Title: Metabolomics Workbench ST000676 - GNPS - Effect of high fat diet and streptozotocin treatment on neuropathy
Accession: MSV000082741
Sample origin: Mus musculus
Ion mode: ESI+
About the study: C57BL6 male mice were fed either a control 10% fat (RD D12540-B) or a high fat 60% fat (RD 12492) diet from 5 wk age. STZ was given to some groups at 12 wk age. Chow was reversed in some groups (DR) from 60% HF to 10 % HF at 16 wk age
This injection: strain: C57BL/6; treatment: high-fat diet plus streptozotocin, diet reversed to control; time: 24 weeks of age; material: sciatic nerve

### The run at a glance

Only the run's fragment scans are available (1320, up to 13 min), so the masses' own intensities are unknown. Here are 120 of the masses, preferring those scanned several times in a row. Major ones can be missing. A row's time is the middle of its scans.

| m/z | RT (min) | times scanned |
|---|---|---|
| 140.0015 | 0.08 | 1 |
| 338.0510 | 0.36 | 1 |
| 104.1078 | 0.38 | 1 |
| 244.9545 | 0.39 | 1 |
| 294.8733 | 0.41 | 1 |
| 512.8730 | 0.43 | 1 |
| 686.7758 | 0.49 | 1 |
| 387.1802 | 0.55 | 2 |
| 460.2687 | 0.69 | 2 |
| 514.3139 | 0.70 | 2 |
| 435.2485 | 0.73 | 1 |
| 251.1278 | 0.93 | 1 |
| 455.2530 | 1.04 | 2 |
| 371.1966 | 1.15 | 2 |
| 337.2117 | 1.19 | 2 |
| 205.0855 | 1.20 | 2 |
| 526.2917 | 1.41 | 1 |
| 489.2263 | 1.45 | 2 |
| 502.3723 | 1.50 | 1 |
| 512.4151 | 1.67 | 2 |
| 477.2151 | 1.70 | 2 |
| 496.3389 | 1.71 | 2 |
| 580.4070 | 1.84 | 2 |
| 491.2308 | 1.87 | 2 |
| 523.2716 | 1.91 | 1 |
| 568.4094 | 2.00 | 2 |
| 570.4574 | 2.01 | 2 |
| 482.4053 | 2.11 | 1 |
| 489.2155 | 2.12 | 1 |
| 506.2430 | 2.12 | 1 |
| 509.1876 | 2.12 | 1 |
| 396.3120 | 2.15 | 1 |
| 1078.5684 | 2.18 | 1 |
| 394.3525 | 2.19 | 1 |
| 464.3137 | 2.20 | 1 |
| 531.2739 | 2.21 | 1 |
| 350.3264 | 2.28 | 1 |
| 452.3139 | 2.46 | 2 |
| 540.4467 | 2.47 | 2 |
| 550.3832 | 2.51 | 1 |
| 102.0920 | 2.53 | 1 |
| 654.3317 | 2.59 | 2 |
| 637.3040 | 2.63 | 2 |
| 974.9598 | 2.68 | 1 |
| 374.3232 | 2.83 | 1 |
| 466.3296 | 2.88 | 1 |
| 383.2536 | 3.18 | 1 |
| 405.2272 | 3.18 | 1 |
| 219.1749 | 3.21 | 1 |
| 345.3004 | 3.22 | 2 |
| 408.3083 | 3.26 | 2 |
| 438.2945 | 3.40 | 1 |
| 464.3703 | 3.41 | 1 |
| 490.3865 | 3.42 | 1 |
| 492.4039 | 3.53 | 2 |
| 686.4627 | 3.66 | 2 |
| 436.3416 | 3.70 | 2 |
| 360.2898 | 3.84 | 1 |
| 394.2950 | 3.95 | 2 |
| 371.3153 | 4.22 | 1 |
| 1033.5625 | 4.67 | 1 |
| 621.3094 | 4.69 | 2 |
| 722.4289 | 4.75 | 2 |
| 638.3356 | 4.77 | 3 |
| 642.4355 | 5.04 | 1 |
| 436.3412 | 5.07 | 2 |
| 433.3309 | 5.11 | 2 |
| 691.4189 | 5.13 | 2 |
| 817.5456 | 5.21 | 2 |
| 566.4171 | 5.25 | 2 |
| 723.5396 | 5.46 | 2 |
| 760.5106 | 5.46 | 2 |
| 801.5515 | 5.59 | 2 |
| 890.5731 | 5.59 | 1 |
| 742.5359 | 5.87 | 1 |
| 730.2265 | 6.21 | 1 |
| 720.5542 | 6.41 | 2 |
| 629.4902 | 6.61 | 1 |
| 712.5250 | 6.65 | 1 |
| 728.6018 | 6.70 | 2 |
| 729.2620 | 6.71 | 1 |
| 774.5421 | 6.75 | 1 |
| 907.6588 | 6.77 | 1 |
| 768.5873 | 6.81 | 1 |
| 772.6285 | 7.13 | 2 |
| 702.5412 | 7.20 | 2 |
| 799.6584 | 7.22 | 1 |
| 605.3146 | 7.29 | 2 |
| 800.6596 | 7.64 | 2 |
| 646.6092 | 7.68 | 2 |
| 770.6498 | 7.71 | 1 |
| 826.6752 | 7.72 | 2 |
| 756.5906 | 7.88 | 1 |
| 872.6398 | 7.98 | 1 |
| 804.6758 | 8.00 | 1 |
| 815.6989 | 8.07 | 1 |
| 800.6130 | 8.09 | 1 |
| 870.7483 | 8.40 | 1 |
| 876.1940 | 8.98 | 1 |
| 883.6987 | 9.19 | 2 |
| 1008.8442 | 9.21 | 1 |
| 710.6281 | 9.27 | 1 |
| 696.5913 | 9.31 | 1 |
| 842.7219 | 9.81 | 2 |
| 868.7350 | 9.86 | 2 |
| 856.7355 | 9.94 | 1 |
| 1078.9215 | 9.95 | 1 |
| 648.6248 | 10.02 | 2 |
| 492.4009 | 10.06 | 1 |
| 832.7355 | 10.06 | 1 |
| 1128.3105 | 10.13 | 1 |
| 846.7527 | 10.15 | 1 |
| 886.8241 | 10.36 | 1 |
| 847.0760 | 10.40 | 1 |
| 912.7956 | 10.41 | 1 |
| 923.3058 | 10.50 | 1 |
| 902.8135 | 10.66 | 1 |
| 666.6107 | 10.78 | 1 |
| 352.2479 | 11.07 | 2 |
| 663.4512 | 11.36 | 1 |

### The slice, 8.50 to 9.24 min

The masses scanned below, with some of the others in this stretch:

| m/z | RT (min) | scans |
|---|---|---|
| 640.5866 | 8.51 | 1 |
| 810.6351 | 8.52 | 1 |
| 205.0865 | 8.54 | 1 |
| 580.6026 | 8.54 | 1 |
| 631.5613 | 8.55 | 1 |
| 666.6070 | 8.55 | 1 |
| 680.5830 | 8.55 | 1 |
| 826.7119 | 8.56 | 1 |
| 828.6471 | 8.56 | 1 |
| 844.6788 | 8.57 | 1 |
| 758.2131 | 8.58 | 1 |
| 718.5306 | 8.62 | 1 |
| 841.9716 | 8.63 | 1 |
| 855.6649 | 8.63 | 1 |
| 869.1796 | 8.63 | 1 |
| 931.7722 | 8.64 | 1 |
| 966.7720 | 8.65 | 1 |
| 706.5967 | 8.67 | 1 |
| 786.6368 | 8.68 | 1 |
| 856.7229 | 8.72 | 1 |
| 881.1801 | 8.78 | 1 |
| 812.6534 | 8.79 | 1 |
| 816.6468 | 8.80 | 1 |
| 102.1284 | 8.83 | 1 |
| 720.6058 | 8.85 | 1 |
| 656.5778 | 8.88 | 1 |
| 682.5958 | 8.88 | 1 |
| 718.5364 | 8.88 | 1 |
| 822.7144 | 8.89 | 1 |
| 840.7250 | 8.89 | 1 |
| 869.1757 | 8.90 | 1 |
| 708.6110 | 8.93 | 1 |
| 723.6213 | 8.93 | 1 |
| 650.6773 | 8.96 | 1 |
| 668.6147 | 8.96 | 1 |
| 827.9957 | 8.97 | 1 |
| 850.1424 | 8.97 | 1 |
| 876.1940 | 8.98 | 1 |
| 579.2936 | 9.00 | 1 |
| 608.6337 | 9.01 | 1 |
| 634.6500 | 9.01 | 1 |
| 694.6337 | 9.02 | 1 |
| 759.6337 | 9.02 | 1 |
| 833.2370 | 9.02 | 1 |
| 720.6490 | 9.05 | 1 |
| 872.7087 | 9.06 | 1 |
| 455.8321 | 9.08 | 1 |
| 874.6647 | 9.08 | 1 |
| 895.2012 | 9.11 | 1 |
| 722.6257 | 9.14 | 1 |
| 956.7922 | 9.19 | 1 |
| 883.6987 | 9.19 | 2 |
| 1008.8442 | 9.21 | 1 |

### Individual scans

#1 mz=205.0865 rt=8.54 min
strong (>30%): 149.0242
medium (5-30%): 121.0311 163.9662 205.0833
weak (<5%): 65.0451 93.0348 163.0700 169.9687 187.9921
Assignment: Neutral losses: C4H8 to 149.0242. [M+H-H2O]+ of C12H14O4; probably Monobutyl phthalate, CCCCOC(=O)c1ccccc1C(=O)O or a near isomer. Estimated probability 0.83. Class: Benzene and substituted derivatives.
Chance of each structure for C12H14O4 [M+H-H2O]+: Monobutyl phthalate, CCCCOC(=O)c1ccccc1C(=O)O: 0.39; none of these: 0.61

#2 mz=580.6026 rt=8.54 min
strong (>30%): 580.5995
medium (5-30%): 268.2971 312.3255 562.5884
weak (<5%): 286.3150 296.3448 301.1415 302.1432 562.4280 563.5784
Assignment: Best ion formula, uncertain: C38H78NO2+. A better scan would help confirm this.

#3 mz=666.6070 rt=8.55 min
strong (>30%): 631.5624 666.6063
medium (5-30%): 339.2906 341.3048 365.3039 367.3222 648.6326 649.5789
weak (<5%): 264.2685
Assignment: Peaks explained: 649.5789 C41H77O5+, 631.5624 C41H75O4+, 367.3222 C23H43O3+, 365.3039 C23H41O3+, 341.3048 C21H41O3+, 339.2906 C21H39O3+. Likely formula C41H76O5 ([M+NH4]+, ion C41H80NO5+). Estimated probability 0.98.

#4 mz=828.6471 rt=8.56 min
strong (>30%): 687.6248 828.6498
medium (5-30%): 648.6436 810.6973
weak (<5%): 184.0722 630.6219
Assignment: phosphatidylethanolamine; PE 42:2; C47H90NO8P; [M+H]+. Sum composition; the individual chains are not resolved.

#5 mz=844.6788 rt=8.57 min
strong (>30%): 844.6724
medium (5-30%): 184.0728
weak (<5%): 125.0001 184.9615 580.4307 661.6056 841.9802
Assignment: Fragment formulas: 580.4307 C30H63NO7P+, 184.0728 C5H15NO4P+, 125.0001 C2H6O4P+. phosphatidylcholine; PC 40:1; C48H94NO8P; [M+H]+.

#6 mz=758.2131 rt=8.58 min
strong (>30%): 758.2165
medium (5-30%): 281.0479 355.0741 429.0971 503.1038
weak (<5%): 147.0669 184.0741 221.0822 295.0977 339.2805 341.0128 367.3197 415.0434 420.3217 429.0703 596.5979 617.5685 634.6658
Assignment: Likely siloxane background ion. A better scan would help confirm this. Estimated probability 0.93.

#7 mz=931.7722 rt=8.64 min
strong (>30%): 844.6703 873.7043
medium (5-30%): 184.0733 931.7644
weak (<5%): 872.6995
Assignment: Best ion formula, uncertain: C57H104NO8+. The selected precursor is its M+1 isotope peak. Estimated probability 0.80.

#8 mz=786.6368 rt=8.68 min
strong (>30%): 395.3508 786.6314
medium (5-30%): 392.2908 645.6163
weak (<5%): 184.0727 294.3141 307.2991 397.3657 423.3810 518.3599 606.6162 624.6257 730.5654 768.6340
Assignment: Assigned ions: 645.6163 C43H81O3+, 395.3508 C25H47O3+, 392.2908 C20H43NO4P+, 184.0727 C5H15NO4P+. Level 4: C45H89NO7P+.

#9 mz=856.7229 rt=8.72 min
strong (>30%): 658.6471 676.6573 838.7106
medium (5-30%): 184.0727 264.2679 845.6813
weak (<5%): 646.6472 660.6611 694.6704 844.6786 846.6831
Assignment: Assigned product ions: 838.7106 C50H96NO8+, 676.6573 C44H86NO3+. A weak lead: HexCer 44:1;O3, C50H97NO9, [M+H]+. Estimated probability 0.50.

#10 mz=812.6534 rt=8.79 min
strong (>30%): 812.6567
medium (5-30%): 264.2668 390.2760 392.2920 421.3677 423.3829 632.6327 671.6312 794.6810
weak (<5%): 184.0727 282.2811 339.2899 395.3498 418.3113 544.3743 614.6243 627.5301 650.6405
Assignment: Peaks explained: 632.6327 C42H82NO2+, 423.3829 C27H51O3+, 421.3677 C27H49O3+. The ion is C47H91NO7P+. Estimated probability 0.93.

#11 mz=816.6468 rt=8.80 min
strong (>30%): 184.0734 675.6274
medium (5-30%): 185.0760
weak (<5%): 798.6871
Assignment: Level 4: C46H91NO8P+.

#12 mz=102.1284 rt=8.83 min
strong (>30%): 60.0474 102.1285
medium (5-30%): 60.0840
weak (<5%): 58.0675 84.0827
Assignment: Best ion formula, uncertain: C6H16N+.

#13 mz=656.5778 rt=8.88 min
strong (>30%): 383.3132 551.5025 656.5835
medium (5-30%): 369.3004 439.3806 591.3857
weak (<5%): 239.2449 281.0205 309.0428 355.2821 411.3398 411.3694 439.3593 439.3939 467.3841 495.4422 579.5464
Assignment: Likely formula C39H74O6 ([M+NH4]+, ion C39H78NO6+). Estimated probability 0.95. Class: Glycerolipids.

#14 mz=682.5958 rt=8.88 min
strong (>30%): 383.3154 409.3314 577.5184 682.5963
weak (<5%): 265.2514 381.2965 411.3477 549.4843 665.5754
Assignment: Fragments: 577.5184 C37H69O4+, 409.3314 C25H45O4+. triacylglycerol; TG 38:1; C41H76O6; [M+NH4]+.

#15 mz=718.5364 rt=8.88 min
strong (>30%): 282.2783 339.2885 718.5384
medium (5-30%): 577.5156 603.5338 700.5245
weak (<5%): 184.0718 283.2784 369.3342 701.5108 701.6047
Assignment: Fragments: 701.5108 C39H74O8P+, 700.5245 C39H75NO7P+, 339.2885 C21H39O3+, 282.2783 C18H36NO+. Likely formula C39H76NO8P ([M+H]+, ion C39H77NO8P+). Estimated probability 0.94. Class: Glycerophospholipids.

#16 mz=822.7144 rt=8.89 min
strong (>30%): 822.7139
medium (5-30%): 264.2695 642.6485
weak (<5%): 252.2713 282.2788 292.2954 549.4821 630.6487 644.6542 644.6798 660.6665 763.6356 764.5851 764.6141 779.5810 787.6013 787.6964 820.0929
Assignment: Neutral losses: C6H10O5 to 660.6665. Best ion formula, uncertain: C50H96NO7+. Another ion of the same compound would help confirm this.

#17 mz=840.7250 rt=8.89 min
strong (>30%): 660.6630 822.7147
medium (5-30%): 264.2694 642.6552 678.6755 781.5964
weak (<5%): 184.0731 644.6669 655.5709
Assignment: Assigned product ions: 822.7147 C50H96NO7+, 660.6630 C44H86NO2+. Likely formula C50H97NO8 ([M+H]+, ion C50H98NO8+). Estimated probability 0.99.

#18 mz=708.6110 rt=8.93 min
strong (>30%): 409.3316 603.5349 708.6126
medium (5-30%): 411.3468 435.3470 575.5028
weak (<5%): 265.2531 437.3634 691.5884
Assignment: Fragment formulas: 603.5349 C39H71O4+, 575.5028 C37H67O4+, 435.3470 C27H47O4+, 409.3316 C25H45O4+. Lipid: TG 40:2 (C43H78O6, [M+NH4]+).

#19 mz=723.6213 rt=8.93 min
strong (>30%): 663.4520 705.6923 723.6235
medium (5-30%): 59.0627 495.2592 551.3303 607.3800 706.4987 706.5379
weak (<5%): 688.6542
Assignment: Best ion formula, uncertain: C43H83N2O6+. Another ion of the same compound would help confirm this.

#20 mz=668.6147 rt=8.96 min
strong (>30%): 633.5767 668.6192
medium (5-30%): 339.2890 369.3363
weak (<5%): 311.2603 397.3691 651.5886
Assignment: The fragments point to diacylglycerol: DG 18:1_20:0, C41H78O5, [M+NH4]+.

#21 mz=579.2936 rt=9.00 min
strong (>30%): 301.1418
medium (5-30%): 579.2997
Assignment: Best ion formula, uncertain: C32H44NaO8+. Estimated probability 0.82.

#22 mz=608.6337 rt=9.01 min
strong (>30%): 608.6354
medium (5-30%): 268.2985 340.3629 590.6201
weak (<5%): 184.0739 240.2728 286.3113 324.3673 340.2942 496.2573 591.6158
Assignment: Assigned ions: 590.6201 C40H80NO+, 268.2985 C18H38N+. Likely formula C40H81NO2 ([M+H]+, ion C40H82NO2+). Estimated probability 0.99. Class: Fatty Acyls.

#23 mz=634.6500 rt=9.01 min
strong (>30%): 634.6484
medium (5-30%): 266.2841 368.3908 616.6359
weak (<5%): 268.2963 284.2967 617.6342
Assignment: The ion is C42H84NO2+. Estimated probability 1.00.

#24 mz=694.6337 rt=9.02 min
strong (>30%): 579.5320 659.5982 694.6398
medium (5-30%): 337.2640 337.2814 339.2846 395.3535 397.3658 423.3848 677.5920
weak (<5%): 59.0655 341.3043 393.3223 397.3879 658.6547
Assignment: Fragments: 659.5982 C43H79O4+, 579.5320 C37H71O4+, 423.3848 C27H51O3+, 397.3658 C25H49O3+, 395.3535 C25H47O3+. Likely formula C43H80O5 ([M+NH4]+, ion C43H84NO5+). Estimated probability 0.96. Class: Glycerolipids.

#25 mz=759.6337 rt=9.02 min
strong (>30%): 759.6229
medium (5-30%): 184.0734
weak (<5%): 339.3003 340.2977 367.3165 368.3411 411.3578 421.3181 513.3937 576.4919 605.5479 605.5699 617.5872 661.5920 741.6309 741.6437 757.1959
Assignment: Peaks explained: 421.3181 C21H46N2O4P+, 339.3003 C20H39N2O2+, 184.0734 C5H15NO4P+. Fragments are those of a sphingomyelin. Mass fits SM 38:1;O2, C43H87N2O6P, as [M+H]+.

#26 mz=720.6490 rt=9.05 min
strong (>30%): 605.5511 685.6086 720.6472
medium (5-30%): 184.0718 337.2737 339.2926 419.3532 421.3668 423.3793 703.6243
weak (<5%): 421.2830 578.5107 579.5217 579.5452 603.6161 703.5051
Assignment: Neutral losses: NH3 to 703.6243. Peaks explained: 703.6243 C45H83O5+, 605.5511 C39H73O4+, 421.3668 C27H49O3+, 419.3532 C27H47O3+, 337.2737 C21H37O3+. The ion is C45H86NO5+. Estimated probability 0.99. Class: Glycerolipids.

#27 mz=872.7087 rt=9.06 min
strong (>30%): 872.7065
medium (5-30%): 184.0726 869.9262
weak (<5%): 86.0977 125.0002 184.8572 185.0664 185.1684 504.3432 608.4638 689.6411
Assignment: Assigned product ions: 608.4638 C32H67NO7P+, 184.0726 C5H15NO4P+, 125.0002 C2H6O4P+. [M+H]+ of PC 42:1, C50H98NO8P (rule-based lipid annotation). Sum composition; the individual chains are not resolved.

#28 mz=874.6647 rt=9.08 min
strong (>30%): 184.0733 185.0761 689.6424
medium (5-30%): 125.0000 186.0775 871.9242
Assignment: Fragments: 689.6424 C45H85O4+, 184.0733 C5H15NO4P+, 125.0000 C2H6O4P+. ether phosphatidylcholine; PC O-44:7; C52H92NO7P; [M+H]+. Only the total of carbons and double bonds is known.

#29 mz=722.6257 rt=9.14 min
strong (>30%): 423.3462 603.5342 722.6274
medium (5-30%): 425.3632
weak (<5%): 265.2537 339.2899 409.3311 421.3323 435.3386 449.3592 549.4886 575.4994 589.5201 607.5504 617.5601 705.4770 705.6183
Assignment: Peaks explained: 603.5342 C39H71O4+, 549.4886 C35H65O4+, 425.3632 C26H49O4+, 423.3462 C26H47O4+, 421.3323 C26H45O4+, 409.3311 C25H45O4+. Likely formula C44H80O6 ([M+NH4]+, ion C44H84NO6+). Estimated probability 0.98. Class: Glycerolipids.

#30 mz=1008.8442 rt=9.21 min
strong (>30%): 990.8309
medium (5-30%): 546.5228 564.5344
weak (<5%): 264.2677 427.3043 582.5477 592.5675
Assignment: Assigned product ions: 990.8309 C60H112NO9+, 564.5344 C36H70NO3+. Likely formula C60H113NO10 ([M+H]+, ion C60H114NO10+). Estimated probability 0.98.
Chance of each structure for C60H113NO10 [M+H]+: CCCCCCC=CCCCCCCCCCC(=O)OC1C(OCC(NC(=O)C(O)CCCCCCCCCCCCCCCC)C(O)C=CCCCCCCCCCCCCC)OC(CO)C(O)C1O: 0.50; none of these: 0.50

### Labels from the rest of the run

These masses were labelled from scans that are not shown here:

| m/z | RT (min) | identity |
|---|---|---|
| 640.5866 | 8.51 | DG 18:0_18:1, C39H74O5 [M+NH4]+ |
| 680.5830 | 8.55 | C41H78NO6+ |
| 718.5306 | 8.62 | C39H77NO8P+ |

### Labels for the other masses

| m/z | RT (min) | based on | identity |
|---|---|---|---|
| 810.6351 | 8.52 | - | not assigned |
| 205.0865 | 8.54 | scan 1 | likely Monobutyl phthalate or an isomer, C12H14O4 [M+H-H2O]+, usually a lab contaminant |
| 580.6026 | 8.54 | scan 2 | tentatively C38H78NO2+ |
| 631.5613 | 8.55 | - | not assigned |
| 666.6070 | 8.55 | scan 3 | probably C41H76O5 [M+NH4]+ |
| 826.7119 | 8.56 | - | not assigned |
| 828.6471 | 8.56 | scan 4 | PE 42:2, C47H90NO8P [M+H]+ |
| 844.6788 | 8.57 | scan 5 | PC 40:1, C48H94NO8P [M+H]+ |
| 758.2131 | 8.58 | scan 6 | probably a siloxane background ion |
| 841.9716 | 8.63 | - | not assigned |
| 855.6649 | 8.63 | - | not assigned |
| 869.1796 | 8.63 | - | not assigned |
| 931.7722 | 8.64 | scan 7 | perhaps an isotope peak of C57H104NO8+ |
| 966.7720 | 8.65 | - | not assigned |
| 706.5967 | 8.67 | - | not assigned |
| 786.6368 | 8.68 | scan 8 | C45H89NO7P+ |
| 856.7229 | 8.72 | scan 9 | tentatively HexCer 44:1;O3, C50H97NO9 [M+H]+ |
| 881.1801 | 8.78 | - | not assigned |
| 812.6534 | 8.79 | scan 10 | C47H91NO7P+ |
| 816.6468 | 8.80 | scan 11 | C46H91NO8P+ |
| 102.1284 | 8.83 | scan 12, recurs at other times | tentatively C6H16N+ (perhaps background, or a peak's tail) |
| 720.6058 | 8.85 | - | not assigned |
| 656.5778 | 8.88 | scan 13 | probably C39H74O6 [M+NH4]+ |
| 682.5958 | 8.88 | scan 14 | TG 38:1, C41H76O6 [M+NH4]+ |
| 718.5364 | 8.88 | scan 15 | probably C39H76NO8P [M+H]+ |
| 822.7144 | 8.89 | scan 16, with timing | probably [M+H-H2O]+ of the molecule that gives 840.7250 (C50H97NO8) |
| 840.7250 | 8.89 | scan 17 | probably C50H97NO8 [M+H]+ |
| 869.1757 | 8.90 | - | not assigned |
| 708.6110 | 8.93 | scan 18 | TG 40:2, C43H78O6 [M+NH4]+ |
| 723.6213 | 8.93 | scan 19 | tentatively C43H83N2O6+ |
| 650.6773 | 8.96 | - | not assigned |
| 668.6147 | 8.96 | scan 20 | DG 18:1_20:0, C41H78O5 [M+NH4]+ |
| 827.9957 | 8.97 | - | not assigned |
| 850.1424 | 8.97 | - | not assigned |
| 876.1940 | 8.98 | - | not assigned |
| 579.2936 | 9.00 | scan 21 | tentatively C32H44NaO8+ |
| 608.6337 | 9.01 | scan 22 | probably C40H81NO2 [M+H]+ |
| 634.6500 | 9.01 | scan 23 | C42H84NO2+ |
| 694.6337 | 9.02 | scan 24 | probably C43H80O5 [M+NH4]+ |
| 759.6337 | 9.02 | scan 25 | SM 38:1;O2, C43H87N2O6P [M+H]+ |
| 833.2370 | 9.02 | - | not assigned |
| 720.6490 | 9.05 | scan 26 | C45H86NO5+ |
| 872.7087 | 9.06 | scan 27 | PC 42:1, C50H98NO8P [M+H]+ |
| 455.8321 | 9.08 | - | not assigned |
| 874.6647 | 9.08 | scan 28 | PC O-44:7, C52H92NO7P [M+H]+ |
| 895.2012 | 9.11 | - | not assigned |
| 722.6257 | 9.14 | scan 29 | probably C44H80O6 [M+NH4]+ |
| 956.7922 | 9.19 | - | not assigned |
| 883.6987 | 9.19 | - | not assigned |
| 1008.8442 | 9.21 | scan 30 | probably C60H113NO10 [M+H]+ |

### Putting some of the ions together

- At 8.89 min, 2 masses probably come from one molecule, C50H97NO8: 840.7250 [M+H]+ and 822.7144 [M+H-H2O]+.